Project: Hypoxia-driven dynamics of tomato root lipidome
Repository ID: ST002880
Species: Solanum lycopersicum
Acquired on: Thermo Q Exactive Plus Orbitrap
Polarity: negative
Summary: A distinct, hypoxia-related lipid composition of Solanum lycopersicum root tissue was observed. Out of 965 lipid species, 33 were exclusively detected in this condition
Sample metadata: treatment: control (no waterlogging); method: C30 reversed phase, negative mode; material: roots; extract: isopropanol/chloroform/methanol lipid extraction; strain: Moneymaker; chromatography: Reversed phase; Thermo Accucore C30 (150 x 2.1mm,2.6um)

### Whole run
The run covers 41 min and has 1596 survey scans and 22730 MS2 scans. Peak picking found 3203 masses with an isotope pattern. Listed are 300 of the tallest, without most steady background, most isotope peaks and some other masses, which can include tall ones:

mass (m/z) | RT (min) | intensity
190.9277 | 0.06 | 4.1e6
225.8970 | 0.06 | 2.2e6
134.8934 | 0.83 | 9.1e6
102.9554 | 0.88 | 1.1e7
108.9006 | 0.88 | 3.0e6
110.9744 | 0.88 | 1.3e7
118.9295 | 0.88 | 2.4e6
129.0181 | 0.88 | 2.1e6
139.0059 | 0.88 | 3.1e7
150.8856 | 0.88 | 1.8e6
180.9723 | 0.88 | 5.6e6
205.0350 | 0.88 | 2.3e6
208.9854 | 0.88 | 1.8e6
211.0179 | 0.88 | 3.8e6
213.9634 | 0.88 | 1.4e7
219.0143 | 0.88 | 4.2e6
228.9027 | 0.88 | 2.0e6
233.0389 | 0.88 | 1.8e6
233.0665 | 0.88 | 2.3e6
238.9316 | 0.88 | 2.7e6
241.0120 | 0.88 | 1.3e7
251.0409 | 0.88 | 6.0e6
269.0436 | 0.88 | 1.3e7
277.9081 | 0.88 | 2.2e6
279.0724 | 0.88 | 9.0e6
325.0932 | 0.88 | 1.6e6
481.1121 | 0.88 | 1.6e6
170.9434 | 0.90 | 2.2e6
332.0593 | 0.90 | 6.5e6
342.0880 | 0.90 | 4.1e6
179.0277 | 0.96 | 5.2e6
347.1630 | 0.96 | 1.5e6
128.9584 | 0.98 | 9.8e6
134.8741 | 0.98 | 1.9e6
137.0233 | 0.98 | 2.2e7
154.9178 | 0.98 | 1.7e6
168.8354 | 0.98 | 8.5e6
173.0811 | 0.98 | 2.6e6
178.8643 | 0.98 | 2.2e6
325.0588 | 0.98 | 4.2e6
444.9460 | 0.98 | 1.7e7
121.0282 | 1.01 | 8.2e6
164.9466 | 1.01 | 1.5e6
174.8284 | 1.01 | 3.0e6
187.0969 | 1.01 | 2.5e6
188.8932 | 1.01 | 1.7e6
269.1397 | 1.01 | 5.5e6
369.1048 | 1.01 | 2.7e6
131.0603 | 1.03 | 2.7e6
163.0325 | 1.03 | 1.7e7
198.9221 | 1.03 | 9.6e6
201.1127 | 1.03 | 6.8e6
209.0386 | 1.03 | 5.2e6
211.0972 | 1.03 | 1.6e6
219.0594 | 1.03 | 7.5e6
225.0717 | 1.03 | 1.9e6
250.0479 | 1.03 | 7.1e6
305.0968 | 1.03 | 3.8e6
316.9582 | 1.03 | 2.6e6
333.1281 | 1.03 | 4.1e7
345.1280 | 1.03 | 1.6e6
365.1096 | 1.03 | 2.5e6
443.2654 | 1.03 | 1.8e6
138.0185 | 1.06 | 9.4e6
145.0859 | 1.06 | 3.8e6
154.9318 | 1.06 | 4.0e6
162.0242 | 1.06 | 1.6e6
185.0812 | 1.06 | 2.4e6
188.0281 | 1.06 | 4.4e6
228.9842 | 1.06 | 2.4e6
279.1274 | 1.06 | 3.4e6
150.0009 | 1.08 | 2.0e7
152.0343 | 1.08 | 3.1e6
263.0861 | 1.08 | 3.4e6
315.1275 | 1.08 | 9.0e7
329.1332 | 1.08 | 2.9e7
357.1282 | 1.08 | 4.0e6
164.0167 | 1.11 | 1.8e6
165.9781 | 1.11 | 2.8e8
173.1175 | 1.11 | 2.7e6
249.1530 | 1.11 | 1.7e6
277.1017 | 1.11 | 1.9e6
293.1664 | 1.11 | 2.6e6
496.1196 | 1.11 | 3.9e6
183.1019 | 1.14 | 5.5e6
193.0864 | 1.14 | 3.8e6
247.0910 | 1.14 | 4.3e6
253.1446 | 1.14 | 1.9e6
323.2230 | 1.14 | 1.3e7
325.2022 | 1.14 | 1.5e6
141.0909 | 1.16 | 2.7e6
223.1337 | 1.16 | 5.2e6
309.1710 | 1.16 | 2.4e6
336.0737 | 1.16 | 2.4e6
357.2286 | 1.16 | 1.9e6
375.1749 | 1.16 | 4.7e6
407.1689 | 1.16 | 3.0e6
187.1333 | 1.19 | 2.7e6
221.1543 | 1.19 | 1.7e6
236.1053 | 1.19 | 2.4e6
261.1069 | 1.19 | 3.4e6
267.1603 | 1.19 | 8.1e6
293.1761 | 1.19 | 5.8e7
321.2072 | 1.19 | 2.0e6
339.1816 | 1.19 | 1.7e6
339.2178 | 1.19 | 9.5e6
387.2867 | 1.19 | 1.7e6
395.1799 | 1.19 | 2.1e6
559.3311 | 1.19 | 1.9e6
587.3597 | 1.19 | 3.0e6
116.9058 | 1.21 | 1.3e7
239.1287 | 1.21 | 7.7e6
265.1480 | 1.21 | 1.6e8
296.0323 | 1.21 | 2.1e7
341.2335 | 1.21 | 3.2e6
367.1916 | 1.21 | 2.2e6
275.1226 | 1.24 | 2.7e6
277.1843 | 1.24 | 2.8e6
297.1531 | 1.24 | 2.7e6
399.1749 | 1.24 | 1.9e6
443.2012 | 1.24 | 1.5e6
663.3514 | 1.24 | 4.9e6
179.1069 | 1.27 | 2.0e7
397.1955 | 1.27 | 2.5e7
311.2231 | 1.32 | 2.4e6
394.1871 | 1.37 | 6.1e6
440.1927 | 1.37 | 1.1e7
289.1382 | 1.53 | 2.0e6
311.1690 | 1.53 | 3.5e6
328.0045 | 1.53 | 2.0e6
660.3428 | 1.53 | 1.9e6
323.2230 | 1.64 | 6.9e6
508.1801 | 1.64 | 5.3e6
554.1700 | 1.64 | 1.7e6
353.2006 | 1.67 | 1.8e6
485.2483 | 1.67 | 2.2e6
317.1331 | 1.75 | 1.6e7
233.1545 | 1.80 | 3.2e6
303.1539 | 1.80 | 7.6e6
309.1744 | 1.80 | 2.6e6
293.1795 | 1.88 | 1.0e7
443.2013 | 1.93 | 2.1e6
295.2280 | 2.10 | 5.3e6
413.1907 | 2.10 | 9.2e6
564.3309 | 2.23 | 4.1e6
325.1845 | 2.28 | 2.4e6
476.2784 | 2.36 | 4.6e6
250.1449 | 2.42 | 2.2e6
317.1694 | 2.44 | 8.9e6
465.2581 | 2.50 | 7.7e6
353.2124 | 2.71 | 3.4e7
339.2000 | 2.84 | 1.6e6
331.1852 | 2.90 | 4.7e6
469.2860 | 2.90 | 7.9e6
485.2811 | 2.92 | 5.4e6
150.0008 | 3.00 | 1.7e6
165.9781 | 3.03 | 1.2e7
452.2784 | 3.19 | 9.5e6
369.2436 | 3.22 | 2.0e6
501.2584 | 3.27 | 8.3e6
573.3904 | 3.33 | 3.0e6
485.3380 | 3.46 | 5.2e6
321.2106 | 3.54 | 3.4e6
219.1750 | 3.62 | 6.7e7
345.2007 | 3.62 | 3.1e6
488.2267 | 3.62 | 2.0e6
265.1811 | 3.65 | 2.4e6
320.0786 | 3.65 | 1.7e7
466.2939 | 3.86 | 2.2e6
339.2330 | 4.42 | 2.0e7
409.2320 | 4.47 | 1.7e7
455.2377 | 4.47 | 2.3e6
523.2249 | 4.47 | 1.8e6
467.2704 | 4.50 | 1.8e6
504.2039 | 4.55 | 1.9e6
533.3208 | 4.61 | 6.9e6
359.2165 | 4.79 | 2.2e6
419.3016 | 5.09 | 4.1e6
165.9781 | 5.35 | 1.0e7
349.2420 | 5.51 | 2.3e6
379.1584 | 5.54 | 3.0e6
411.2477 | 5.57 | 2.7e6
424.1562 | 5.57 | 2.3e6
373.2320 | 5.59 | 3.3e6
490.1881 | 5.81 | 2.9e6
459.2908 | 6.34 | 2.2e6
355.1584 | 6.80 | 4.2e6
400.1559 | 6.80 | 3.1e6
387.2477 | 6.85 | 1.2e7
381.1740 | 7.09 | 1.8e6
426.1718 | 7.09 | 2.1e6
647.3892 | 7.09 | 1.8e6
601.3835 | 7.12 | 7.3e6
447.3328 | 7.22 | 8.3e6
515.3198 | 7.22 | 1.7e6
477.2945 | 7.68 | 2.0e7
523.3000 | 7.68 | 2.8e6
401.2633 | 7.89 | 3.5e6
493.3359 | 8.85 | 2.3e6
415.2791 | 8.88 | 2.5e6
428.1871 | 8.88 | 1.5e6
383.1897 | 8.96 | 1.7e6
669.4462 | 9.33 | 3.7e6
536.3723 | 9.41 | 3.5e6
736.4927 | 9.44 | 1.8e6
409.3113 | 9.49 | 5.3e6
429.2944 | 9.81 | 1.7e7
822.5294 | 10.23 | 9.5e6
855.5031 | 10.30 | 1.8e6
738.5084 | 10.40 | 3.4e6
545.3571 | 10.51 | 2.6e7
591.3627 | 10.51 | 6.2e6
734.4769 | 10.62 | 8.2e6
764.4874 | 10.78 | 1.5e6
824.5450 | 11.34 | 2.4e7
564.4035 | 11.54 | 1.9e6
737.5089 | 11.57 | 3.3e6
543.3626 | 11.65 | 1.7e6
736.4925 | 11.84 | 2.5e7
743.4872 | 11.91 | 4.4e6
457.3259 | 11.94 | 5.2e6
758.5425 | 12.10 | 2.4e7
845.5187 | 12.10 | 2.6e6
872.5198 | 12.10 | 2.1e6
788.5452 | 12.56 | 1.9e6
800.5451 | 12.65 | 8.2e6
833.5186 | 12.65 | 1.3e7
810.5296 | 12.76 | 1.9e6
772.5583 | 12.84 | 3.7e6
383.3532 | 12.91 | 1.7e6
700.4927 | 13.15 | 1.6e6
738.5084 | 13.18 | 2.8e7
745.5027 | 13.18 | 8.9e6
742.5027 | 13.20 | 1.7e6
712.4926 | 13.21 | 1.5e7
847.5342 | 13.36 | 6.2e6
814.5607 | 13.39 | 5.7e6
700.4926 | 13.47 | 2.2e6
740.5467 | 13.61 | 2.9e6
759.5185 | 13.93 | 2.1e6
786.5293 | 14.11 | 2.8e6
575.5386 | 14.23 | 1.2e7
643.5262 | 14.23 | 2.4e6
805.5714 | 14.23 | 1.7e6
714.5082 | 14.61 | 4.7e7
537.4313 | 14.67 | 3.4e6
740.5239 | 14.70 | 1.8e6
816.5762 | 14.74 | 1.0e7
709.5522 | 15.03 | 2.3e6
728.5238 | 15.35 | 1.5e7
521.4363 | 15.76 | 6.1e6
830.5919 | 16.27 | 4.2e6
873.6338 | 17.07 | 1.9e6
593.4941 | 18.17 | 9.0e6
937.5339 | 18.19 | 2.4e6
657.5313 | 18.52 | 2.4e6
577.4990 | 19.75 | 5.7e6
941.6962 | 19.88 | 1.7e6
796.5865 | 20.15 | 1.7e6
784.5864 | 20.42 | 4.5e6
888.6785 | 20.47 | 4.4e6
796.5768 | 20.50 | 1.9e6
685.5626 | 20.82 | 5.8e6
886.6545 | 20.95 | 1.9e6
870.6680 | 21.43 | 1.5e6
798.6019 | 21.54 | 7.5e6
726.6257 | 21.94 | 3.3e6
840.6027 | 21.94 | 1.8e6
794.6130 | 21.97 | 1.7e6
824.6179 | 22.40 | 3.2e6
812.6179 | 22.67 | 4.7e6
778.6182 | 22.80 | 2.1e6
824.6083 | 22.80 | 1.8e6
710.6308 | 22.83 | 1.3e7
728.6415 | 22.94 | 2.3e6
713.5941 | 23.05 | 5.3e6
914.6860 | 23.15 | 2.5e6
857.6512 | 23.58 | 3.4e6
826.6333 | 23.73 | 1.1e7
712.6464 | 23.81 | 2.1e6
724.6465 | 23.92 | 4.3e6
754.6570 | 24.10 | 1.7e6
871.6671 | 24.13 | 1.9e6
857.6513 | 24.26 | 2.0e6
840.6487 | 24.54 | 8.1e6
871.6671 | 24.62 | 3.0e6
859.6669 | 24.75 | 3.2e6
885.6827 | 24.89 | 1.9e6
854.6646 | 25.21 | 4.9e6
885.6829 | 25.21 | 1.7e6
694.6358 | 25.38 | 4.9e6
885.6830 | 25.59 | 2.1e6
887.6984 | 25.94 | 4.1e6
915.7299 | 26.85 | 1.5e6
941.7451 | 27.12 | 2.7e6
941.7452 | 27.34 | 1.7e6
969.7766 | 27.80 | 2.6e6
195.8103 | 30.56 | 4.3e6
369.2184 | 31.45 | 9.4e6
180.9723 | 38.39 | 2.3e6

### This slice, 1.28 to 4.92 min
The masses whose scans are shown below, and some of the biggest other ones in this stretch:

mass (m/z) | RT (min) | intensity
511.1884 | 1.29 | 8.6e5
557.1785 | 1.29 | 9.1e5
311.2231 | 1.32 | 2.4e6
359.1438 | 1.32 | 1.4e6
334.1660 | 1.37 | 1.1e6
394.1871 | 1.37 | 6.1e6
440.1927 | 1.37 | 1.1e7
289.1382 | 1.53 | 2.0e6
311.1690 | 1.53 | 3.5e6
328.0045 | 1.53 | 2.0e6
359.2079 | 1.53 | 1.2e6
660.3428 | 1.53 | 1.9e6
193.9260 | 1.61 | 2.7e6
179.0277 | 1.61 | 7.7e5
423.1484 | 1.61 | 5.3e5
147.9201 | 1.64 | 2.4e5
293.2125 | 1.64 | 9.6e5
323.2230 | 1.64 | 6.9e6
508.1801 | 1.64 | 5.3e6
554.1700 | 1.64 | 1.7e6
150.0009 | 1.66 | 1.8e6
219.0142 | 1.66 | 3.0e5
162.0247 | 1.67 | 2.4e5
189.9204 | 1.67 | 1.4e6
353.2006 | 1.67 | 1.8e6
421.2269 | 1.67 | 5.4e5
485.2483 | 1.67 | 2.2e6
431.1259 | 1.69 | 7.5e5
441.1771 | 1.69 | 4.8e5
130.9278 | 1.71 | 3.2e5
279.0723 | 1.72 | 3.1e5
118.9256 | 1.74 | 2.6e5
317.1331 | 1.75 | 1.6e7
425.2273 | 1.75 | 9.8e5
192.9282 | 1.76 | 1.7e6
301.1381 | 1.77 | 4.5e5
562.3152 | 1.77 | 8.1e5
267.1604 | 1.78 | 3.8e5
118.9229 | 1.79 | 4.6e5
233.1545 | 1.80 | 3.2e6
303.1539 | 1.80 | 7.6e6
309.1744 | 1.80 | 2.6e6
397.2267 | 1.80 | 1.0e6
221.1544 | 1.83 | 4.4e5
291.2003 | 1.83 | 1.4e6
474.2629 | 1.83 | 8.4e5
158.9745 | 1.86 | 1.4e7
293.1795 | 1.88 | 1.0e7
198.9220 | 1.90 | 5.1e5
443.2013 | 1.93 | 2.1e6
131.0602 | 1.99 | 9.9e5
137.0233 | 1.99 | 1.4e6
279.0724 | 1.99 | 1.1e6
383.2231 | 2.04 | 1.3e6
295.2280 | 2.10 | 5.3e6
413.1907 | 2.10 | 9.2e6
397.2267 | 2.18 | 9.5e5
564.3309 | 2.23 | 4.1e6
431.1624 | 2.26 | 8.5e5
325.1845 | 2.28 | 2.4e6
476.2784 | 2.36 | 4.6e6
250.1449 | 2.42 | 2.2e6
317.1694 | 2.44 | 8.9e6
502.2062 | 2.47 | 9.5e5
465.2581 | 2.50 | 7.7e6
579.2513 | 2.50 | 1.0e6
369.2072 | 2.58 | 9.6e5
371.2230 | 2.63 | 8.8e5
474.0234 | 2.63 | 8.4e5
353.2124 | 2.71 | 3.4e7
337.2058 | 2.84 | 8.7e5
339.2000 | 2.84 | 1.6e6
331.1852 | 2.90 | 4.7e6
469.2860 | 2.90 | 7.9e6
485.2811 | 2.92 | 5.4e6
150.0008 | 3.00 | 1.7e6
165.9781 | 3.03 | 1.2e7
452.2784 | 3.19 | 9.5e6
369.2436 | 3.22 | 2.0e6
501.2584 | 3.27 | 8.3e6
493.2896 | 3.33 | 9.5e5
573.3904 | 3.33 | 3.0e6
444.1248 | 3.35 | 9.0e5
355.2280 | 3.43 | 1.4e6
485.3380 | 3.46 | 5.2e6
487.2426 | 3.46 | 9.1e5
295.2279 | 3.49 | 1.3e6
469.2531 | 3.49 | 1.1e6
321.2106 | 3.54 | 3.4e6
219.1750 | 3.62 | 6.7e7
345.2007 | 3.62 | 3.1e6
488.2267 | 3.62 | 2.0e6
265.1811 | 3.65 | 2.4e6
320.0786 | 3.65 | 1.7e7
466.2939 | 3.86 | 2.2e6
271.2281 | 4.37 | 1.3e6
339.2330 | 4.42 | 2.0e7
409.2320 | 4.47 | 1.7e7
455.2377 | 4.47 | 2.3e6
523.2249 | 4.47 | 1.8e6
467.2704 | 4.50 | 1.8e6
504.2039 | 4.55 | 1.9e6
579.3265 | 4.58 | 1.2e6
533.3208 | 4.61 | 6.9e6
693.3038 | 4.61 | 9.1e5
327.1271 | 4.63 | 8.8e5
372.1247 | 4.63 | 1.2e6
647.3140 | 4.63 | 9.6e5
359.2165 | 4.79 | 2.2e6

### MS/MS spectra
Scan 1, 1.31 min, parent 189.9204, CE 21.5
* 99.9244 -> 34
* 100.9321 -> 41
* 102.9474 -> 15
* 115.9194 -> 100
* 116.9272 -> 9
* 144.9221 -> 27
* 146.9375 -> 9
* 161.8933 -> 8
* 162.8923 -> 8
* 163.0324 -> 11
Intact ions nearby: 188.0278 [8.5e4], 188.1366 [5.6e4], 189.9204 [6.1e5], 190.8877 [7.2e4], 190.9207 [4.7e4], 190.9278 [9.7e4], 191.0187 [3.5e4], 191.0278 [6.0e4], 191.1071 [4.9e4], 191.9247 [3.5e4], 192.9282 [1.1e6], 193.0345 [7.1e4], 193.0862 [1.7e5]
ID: Likely inorganic or metal-containing ion.

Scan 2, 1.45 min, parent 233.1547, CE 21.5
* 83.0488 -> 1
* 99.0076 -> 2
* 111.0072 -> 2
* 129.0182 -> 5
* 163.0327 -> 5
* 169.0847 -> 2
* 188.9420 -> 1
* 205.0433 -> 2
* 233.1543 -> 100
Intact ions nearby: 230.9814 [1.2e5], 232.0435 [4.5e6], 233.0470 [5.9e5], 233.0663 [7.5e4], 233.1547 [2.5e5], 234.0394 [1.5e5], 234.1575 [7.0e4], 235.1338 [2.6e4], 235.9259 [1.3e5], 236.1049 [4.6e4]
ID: Best ion formula, uncertain: C15H21O2-. Another ion of the same compound would help confirm this. The spectrum may be mixed.

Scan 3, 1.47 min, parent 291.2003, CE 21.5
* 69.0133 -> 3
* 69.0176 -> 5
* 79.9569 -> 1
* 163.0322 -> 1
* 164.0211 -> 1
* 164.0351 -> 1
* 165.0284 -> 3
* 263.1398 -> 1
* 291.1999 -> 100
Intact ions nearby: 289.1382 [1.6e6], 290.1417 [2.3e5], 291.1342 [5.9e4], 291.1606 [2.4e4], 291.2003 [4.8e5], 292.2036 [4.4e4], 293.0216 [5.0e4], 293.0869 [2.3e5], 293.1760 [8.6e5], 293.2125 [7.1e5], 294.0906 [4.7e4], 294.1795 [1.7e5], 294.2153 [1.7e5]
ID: Composition C15H31O3S-; not identified further. This scan alone may not settle the call.

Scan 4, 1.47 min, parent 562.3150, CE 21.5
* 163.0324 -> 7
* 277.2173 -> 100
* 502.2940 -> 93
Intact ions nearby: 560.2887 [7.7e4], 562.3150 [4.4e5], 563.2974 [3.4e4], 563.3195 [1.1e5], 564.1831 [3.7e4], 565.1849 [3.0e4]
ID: lysophosphatidylcholine; LPC 18:3; C26H48NO7P; [M+HCOO]-.
Peak formulas, by exact mass:
  502.2940 C25H45NO7P- (C2H4O2 lost)
  277.2173 C18H29O2-

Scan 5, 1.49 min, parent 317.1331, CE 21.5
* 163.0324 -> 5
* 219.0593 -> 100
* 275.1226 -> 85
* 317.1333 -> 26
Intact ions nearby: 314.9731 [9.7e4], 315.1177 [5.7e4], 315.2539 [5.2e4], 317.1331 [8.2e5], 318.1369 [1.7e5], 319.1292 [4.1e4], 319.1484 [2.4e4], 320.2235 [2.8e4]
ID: Likely formula C17H22N2O2S ([M-H]-, ion C17H21N2O2S-).
Peak formulas, by exact mass:
  317.1333 precursor
  275.1226 C15H19N2OS- (C2H2O lost)
  219.0593 C11H11N2OS- (C6H10O lost)

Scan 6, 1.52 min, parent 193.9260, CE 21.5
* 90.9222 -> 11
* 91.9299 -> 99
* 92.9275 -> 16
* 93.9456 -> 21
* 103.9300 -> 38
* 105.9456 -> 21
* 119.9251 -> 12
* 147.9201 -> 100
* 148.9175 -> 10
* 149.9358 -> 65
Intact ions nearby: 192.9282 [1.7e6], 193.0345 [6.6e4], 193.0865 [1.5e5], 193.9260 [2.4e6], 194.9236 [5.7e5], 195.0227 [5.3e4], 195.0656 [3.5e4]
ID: Likely inorganic or metal-containing ion.

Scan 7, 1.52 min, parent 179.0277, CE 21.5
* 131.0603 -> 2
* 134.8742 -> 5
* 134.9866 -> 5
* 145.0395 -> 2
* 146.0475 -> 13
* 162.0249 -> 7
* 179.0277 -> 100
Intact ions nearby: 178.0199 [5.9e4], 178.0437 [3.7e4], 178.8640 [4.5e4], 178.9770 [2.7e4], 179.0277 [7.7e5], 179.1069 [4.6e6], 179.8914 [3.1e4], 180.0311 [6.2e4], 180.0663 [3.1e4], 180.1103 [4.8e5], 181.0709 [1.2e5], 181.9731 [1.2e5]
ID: Unassigned. The spectrum may be mixed.

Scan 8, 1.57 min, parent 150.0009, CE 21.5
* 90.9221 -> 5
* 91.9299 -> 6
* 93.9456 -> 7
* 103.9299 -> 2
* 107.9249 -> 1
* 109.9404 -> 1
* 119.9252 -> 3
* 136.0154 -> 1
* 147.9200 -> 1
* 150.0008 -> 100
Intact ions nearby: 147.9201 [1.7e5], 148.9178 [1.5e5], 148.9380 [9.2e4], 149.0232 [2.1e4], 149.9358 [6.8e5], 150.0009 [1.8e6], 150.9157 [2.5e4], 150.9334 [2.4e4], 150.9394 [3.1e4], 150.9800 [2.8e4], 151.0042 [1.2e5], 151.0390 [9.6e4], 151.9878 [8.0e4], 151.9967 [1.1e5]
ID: Likely inorganic or metal-containing ion.

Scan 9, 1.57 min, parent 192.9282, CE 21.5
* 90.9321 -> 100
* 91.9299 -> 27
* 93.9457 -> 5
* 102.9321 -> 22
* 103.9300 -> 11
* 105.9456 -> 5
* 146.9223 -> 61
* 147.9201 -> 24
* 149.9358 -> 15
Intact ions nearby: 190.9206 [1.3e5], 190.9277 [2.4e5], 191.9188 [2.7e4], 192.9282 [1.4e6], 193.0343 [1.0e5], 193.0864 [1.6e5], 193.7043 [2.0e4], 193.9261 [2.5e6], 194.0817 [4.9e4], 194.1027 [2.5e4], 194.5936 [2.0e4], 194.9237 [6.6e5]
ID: Likely inorganic or metal-containing ion.

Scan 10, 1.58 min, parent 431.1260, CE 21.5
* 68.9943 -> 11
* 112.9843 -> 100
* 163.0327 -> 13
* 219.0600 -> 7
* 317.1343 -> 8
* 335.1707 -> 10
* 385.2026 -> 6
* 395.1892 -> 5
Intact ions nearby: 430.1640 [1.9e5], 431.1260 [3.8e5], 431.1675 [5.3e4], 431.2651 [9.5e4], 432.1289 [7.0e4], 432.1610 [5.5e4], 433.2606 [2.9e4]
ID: Appears at about the same time as scan 5, and the two masses fit one molecule, C17H22N2O2S, as [M-H]- there and [M+CF3COO]- here. That would make the ion C19H22F3N2O4S-.

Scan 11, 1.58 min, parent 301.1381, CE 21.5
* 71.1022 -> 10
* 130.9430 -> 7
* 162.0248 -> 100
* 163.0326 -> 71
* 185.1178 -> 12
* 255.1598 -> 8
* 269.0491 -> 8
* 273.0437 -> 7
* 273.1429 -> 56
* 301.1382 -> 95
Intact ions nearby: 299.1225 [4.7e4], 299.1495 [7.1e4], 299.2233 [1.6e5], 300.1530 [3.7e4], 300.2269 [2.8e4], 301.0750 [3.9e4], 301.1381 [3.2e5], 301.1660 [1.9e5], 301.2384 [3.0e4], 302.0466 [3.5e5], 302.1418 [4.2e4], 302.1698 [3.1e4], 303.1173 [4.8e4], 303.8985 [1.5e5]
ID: Best ion formula, uncertain: C17H21N2OS-.
Peak formulas, by exact mass:
  301.1382 precursor
  273.1429 C16H21N2S- (CO lost)
  163.0326 C8H7N2S-
  162.0248 C8H6N2S-•

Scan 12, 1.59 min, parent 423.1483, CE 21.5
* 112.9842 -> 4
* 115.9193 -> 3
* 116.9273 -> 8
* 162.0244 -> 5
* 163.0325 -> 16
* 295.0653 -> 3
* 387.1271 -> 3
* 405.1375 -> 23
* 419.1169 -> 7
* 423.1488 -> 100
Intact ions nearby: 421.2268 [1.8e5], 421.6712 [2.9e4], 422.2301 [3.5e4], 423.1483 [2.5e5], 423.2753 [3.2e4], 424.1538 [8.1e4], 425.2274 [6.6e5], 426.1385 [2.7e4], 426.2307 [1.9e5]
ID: Neutral losses: H2O to 405.1375, 2 H2O to 387.1271.

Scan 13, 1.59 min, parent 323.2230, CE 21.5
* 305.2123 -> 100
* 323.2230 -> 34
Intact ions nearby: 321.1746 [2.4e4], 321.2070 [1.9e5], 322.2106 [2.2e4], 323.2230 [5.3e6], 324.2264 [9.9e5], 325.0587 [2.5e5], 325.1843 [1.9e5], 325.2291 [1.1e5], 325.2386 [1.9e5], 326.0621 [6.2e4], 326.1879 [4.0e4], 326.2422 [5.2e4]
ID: Composition C19H31O4-; not identified further. This scan alone may not settle the call.
Peak formulas, by exact mass:
  323.2230 precursor
  305.2123 C19H29O3- (H2O lost)

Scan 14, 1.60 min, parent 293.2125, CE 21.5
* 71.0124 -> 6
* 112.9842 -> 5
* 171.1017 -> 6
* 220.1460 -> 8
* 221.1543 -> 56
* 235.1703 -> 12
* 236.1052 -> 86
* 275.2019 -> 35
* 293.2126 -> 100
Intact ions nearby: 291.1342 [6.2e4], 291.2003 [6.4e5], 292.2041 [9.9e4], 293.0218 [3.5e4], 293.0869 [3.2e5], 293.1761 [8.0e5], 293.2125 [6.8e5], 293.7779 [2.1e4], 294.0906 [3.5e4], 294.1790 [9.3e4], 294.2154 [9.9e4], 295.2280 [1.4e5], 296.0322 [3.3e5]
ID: Likely formula C18H30O3 ([M-H]-, ion C18H29O3-). The spectrum may be mixed.
Peak formulas, by exact mass:
  293.2126 precursor
  275.2019 C18H27O2- (H2O lost)
  235.1703 C15H23O2- (C3H6O lost)
  221.1543 C14H21O2- (C4H8O lost)
  171.1017 C9H15O3-

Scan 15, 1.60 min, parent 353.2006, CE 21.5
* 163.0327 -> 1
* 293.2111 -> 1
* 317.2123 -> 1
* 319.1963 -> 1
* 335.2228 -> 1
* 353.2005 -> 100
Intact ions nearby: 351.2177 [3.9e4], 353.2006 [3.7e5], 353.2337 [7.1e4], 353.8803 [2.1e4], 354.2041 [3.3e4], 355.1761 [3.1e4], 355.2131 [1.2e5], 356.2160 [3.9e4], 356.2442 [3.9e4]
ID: Best ion formula, uncertain: C16H33O6S-. Another ion of the same compound would help confirm this.

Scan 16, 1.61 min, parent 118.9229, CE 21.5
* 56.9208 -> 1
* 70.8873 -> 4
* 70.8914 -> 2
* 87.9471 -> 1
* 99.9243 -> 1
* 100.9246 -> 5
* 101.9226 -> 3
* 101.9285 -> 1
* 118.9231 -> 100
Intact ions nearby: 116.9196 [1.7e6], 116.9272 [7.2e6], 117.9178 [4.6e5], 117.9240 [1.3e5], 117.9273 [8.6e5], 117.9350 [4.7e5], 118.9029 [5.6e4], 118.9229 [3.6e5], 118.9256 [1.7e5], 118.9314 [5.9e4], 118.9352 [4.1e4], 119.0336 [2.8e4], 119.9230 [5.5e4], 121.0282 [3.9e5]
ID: Likely inorganic or metal-containing ion.

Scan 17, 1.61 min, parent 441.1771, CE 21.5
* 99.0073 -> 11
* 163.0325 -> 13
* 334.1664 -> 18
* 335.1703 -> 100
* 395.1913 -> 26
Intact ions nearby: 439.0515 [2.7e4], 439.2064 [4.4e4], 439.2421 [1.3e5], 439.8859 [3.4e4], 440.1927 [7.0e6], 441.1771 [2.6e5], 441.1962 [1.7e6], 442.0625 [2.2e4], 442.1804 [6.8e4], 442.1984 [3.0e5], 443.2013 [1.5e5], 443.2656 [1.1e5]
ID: Best ion formula, uncertain: C21H29O10-. This scan alone may not settle the call. The spectrum may be mixed.

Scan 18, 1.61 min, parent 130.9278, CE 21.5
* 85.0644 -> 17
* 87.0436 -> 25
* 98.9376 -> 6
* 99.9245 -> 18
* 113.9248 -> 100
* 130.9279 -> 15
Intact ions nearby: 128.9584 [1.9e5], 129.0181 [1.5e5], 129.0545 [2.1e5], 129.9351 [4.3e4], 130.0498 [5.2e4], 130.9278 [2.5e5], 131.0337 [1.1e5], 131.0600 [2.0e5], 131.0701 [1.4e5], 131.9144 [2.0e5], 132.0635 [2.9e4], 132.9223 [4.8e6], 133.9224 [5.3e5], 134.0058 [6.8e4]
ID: Likely inorganic or metal-containing ion. The spectrum may be mixed.

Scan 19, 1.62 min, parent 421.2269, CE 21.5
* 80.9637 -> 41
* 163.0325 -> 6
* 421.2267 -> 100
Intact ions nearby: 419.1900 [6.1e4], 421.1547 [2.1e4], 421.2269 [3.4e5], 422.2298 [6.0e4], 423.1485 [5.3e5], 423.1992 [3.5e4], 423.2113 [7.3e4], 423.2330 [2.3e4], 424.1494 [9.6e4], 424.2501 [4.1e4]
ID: Composition C20H37O7S-; not identified further. This scan alone may not settle the call.

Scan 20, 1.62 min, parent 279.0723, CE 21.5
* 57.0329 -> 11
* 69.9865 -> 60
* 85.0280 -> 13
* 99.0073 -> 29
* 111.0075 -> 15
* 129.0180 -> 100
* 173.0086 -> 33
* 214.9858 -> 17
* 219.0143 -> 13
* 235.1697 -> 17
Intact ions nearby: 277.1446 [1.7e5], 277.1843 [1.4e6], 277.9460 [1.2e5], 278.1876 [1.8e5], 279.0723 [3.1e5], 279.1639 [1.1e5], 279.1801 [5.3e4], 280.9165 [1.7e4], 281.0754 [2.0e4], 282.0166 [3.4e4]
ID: Composition C10H15O9-; not identified further.

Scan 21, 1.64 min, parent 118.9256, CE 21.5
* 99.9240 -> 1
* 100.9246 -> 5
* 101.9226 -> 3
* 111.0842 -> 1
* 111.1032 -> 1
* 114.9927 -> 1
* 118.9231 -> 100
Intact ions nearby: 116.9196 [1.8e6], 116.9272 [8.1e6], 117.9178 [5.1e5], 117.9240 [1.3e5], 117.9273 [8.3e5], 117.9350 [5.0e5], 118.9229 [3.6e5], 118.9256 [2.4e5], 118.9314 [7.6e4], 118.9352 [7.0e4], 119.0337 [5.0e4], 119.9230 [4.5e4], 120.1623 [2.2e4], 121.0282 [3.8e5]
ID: Likely inorganic or metal-containing ion. The spectrum may be mixed.

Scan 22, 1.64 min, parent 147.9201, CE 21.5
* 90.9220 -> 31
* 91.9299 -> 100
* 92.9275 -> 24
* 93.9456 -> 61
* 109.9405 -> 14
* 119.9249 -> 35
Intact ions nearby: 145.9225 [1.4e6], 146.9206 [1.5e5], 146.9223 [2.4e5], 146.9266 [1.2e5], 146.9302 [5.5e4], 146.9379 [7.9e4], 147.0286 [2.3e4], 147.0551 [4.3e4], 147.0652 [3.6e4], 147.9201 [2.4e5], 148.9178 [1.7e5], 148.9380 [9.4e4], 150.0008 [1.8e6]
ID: Likely inorganic or metal-containing ion.

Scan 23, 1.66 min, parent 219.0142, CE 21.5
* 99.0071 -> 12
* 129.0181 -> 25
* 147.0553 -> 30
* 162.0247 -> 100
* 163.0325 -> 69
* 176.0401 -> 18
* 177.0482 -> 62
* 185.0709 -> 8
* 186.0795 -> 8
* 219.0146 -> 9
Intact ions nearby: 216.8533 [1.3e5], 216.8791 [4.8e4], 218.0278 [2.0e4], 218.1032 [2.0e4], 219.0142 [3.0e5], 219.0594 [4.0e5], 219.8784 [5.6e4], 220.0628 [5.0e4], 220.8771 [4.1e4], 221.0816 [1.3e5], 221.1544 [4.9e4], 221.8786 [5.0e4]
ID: Best ion formula, uncertain: C7H7O8-. This scan alone may not settle the call. The spectrum may be mixed.

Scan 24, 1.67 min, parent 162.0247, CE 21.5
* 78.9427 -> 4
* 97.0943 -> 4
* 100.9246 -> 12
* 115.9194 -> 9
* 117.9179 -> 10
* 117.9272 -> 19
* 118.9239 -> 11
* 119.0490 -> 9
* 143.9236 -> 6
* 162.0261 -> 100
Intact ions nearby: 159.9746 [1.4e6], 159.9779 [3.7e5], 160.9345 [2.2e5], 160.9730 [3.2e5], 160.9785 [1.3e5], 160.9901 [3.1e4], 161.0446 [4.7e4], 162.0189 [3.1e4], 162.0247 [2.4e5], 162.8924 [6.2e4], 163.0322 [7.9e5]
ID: Likely inorganic or metal-containing ion.

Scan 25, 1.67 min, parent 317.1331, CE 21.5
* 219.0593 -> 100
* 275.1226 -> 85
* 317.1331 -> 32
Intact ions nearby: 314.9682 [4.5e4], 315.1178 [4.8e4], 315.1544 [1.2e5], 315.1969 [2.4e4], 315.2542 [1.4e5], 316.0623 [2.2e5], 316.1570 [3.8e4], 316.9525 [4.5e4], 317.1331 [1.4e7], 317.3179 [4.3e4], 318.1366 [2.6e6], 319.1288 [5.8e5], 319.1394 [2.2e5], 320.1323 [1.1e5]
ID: Likely formula C17H22N2O2S ([M-H]-, ion C17H21N2O2S-).
Peak formulas, by exact mass:
  317.1331 precursor
  275.1226 C15H19N2OS- (C2H2O lost)
  219.0593 C11H11N2OS- (C6H10O lost)

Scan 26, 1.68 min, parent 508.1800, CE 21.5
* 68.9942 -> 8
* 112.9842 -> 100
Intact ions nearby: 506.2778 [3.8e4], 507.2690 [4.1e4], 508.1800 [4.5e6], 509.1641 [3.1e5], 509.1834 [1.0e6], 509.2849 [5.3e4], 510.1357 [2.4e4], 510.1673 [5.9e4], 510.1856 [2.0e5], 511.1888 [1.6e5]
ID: Best ion formula, uncertain: C22H31NNaO11-. Another ion of the same compound would help confirm this.

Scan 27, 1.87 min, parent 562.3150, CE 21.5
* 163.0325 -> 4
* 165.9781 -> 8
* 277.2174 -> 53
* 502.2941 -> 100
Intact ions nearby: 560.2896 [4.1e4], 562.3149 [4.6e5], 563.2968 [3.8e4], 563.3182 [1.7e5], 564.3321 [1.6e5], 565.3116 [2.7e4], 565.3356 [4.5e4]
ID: lysophosphatidylcholine; LPC 18:3; C26H48NO7P; [M+HCOO]-.
Peak formulas, by exact mass:
  502.2941 C25H45NO7P- (C2H4O2 lost)
  277.2174 C18H29O2-

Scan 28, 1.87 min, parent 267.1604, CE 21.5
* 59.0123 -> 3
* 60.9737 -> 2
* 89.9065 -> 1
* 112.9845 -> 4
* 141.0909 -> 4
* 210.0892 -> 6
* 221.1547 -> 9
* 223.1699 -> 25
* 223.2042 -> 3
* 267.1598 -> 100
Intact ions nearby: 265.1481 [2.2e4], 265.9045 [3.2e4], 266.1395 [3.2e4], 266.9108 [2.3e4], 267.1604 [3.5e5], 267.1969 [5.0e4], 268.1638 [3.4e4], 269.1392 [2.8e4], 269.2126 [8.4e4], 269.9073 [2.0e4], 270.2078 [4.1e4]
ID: Composition C15H23O4-; not identified further.
Peak formulas, by exact mass:
  267.1598 precursor
  223.1699 C14H23O2- (CO2 lost)
  221.1547 C14H21O2- (CH2O2 lost)
  210.0892 C11H14O4-•

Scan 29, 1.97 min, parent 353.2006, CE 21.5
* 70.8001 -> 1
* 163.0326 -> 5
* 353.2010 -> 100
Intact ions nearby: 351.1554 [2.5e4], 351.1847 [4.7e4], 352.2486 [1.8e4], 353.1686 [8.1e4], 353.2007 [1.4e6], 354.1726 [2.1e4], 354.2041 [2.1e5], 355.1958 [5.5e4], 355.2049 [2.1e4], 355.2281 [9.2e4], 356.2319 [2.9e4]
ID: Best ion formula, uncertain: C16H33O6S-. Another ion of the same compound would help confirm this.

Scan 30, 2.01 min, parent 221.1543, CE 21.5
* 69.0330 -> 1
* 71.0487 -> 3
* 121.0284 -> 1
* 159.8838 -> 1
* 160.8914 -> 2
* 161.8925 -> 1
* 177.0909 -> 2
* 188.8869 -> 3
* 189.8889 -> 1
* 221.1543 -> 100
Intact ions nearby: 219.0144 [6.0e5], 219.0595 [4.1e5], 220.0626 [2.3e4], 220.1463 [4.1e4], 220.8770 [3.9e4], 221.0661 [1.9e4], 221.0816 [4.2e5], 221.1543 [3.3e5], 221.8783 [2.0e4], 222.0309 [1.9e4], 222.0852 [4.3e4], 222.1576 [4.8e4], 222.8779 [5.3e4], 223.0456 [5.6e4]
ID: Likely inorganic or metal-containing ion. This scan alone may not settle the call. The spectrum may be mixed.

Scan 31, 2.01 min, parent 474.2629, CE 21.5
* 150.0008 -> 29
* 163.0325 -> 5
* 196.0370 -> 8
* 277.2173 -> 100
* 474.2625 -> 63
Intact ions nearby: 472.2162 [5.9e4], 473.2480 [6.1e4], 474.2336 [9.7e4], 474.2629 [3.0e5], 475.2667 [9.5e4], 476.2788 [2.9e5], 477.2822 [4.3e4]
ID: lysophosphatidylethanolamine; LPE 18:3; C23H42NO7P; [M-H]-.
Peak formulas, by exact mass:
  474.2625 precursor
  277.2173 C18H29O2-
  196.0370 C5H11NO5P-

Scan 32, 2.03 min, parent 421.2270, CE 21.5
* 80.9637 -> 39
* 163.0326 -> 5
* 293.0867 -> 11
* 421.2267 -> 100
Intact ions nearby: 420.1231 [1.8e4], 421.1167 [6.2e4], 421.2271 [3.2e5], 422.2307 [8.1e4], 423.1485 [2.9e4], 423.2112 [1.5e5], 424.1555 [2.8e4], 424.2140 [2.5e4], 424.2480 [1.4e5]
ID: Composition C20H37O7S-; not identified further. This scan alone may not settle the call.

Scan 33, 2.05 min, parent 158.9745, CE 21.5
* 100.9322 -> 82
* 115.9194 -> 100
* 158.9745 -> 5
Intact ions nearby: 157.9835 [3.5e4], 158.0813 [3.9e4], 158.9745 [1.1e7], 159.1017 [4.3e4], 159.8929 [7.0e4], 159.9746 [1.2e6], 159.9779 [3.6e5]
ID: Likely inorganic or metal-containing ion.

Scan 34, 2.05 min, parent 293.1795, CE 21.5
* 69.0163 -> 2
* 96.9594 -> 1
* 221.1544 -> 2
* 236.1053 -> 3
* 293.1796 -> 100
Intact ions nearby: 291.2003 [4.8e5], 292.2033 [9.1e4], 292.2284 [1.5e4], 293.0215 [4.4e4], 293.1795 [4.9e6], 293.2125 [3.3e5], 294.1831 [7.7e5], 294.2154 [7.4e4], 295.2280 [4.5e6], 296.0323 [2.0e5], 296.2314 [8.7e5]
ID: Likely formula C14H30O4S ([M-H]-, ion C14H29O4S-).

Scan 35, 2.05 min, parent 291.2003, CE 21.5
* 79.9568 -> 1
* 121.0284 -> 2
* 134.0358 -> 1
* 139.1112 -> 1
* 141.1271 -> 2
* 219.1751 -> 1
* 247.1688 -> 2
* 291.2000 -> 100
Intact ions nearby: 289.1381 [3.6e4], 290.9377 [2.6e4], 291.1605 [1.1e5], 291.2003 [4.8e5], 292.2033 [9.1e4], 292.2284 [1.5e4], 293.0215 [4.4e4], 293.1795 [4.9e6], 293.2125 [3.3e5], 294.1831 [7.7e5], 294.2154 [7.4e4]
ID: Best ion formula, uncertain: C15H31O3S-.

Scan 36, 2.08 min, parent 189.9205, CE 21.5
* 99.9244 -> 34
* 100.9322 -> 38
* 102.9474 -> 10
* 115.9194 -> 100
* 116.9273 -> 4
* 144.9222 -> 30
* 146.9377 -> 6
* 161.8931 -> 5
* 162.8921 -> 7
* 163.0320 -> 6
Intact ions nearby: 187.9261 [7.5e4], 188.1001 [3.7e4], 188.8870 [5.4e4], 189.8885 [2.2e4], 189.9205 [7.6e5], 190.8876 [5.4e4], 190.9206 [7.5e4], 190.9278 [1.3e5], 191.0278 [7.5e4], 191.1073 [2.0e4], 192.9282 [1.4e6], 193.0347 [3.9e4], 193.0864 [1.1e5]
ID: Likely inorganic or metal-containing ion.

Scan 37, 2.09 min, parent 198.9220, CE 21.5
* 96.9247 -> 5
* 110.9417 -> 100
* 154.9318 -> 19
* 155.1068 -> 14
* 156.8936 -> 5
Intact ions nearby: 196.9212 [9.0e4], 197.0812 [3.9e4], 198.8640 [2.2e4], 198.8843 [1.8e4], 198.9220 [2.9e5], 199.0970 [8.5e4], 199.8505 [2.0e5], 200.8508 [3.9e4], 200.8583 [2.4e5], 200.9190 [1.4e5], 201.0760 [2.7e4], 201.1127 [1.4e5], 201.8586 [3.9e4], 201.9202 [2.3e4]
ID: Likely inorganic or metal-containing ion.

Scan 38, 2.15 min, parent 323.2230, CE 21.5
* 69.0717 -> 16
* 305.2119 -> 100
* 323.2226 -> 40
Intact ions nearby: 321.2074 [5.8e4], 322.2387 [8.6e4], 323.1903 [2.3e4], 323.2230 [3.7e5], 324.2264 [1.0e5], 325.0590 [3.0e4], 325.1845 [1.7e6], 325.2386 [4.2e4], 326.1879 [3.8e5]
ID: Composition C19H31O4-; not identified further.
Peak formulas, by exact mass:
  323.2226 precursor
  305.2119 C19H29O3- (H2O lost)
  69.0717 C5H9-

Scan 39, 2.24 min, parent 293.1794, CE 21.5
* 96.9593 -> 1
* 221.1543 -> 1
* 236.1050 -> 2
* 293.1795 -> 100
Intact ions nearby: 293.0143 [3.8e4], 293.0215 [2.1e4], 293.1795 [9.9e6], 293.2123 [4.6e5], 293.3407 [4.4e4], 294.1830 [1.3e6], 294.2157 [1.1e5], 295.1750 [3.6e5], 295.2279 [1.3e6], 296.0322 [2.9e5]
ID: [M-H]- of C14H30O4S; probably Myristyl sulfate, CCCCCCCCCCCCCCOS(=O)(=O)O or a near isomer.
Peak formulas, by exact mass:
  293.1795 precursor
  221.1543 C14H21O2-
  96.9593 HO4S-

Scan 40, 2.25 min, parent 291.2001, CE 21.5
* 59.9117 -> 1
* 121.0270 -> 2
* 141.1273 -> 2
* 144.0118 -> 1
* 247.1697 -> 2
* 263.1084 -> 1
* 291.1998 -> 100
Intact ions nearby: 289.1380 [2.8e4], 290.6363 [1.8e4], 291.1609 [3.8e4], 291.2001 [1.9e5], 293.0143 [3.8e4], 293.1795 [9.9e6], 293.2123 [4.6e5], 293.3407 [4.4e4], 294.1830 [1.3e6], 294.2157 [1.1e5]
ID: Best ion formula, uncertain: C15H31O3S-. This scan alone may not settle the call.

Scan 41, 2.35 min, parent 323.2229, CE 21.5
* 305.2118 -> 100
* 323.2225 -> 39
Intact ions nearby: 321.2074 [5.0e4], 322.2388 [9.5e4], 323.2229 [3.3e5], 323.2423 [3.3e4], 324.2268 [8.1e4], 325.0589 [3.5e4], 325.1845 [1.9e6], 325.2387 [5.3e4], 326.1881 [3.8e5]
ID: Composition C19H31O4-; not identified further.
Peak formulas, by exact mass:
  323.2225 precursor
  305.2118 C19H29O3- (H2O lost)

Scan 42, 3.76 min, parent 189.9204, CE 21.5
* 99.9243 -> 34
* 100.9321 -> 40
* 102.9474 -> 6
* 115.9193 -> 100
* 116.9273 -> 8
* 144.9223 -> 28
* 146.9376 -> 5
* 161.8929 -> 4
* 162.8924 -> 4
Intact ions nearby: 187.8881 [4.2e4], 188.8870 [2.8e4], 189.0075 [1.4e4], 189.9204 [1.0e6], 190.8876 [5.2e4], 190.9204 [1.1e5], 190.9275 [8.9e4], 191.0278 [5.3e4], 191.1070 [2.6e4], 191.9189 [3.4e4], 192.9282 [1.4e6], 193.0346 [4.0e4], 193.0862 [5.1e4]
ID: Likely inorganic or metal-containing ion.

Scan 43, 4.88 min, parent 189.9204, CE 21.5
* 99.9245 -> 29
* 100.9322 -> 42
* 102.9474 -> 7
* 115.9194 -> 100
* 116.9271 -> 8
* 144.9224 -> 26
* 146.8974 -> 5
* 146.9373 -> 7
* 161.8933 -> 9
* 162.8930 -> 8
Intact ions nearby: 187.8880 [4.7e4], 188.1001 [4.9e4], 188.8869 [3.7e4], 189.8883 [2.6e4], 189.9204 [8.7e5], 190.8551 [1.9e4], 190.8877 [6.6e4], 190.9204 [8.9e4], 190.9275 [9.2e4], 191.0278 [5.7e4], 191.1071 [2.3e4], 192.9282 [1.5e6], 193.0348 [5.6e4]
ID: Likely inorganic or metal-containing ion.

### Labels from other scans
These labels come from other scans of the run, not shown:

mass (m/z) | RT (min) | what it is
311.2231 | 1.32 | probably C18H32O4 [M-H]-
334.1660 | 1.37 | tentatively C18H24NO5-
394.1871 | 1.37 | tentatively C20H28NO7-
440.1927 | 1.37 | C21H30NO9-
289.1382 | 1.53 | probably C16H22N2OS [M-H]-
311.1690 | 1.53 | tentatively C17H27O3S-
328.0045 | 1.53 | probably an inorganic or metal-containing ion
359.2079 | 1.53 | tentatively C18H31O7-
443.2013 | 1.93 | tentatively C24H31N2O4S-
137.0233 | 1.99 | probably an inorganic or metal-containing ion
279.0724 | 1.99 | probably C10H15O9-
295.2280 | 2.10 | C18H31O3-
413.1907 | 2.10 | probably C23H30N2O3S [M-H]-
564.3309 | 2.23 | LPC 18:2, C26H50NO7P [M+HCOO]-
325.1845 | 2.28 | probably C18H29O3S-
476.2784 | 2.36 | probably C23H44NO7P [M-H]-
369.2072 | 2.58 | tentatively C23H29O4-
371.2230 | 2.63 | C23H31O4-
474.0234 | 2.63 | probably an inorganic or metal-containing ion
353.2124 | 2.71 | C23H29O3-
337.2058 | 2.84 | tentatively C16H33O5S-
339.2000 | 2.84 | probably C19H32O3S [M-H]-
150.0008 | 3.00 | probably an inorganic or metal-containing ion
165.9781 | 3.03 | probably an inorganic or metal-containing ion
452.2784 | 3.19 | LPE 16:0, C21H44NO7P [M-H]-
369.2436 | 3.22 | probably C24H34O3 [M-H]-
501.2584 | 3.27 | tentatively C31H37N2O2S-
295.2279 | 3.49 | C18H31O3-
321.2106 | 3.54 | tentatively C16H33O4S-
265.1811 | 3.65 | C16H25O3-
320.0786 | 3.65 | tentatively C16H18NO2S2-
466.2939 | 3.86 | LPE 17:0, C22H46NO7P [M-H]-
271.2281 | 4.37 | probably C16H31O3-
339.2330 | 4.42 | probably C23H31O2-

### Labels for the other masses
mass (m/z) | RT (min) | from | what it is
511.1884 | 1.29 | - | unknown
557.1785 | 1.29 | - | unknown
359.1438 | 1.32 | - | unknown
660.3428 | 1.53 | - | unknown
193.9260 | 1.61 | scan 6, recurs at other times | probably an inorganic or metal-containing ion (perhaps background, or a peak's tail)
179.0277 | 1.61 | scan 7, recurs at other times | unknown (perhaps background, or a peak's tail)
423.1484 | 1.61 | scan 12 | unknown
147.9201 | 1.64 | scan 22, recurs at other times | probably an inorganic or metal-containing ion (perhaps background, or a peak's tail)
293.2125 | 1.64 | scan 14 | probably C18H30O3 [M-H]- (the spectrum may be mixed)
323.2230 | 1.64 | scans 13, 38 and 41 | probably C19H31O4-
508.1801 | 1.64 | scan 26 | tentatively C22H31NNaO11-
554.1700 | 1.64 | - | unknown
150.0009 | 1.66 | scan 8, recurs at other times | probably an inorganic or metal-containing ion (perhaps background, or a peak's tail)
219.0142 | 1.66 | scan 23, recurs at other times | tentatively C7H7O8- (the spectrum may be mixed) (perhaps background, or a peak's tail)
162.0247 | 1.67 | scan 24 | probably an inorganic or metal-containing ion
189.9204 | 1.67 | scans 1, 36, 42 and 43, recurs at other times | probably an inorganic or metal-containing ion (perhaps background, or a peak's tail)
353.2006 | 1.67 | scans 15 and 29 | tentatively C16H33O6S-
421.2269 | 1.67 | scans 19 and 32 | probably C20H37O7S-
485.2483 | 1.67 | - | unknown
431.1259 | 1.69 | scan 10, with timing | probably [M+CF3COO]- of the molecule that gives 317.1331 (C17H22N2O2S)
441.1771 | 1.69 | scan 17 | tentatively C21H29O10- (the spectrum may be mixed)
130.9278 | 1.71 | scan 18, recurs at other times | probably an inorganic or metal-containing ion (perhaps background, or a peak's tail)
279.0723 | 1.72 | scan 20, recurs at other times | probably C10H15O9- (perhaps background, or a peak's tail)
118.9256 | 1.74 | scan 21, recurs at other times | probably an inorganic or metal-containing ion (perhaps background, or a peak's tail)
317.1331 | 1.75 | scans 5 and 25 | probably C17H22N2O2S [M-H]-
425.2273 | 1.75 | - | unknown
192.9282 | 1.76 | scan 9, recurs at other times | probably an inorganic or metal-containing ion (perhaps background, or a peak's tail)
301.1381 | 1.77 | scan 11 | tentatively C17H21N2OS-
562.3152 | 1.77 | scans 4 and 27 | LPC 18:3, C26H48NO7P [M+HCOO]-
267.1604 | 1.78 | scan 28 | C15H23O4-
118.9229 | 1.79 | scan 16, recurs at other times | probably an inorganic or metal-containing ion (perhaps background, or a peak's tail)
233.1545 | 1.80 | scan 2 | tentatively C15H21O2- (the spectrum may be mixed)
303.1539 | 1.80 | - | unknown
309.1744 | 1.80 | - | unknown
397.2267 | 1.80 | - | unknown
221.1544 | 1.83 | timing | probably an in-source fragment of the molecule that gives 293.1795 (likely Myristyl sulfate or an isomer), usually a lab contaminant
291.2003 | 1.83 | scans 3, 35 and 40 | probably C15H31O3S-
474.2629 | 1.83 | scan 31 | LPE 18:3, C23H42NO7P [M-H]-
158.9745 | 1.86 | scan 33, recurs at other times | probably an inorganic or metal-containing ion (perhaps background, or a peak's tail)
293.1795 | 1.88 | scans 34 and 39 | likely Myristyl sulfate or an isomer, C14H30O4S [M-H]-, usually a lab contaminant
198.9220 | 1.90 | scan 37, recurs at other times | probably an inorganic or metal-containing ion (perhaps background, or a peak's tail)
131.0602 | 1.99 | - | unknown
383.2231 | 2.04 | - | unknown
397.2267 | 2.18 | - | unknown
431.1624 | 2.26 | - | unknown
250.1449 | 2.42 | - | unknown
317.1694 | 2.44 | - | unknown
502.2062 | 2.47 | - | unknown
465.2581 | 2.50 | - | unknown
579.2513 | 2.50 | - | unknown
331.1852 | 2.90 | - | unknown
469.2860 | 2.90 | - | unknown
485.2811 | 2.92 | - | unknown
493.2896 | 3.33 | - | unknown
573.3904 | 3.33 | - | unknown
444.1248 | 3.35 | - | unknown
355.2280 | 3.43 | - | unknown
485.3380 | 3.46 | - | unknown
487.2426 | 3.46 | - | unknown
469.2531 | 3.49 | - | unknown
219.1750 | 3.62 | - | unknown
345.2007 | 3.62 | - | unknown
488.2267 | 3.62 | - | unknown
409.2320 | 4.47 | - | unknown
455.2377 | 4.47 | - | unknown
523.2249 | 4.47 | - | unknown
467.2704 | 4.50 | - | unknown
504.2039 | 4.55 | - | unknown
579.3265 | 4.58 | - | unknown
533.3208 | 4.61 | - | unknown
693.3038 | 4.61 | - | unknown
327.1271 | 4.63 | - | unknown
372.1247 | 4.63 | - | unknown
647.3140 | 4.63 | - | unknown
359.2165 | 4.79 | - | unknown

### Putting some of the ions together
- At 1.75 min, 2 masses probably come from one molecule, C17H22N2O2S: 317.1331 [M-H]- and 431.1259 [M+CF3COO]-.
- At 1.88 min, 2 masses probably come from one molecule, likely Myristyl sulfate or an isomer (C14H30O4S), usually a lab contaminant: 293.1795 [M-H]- and 221.1544 fragment.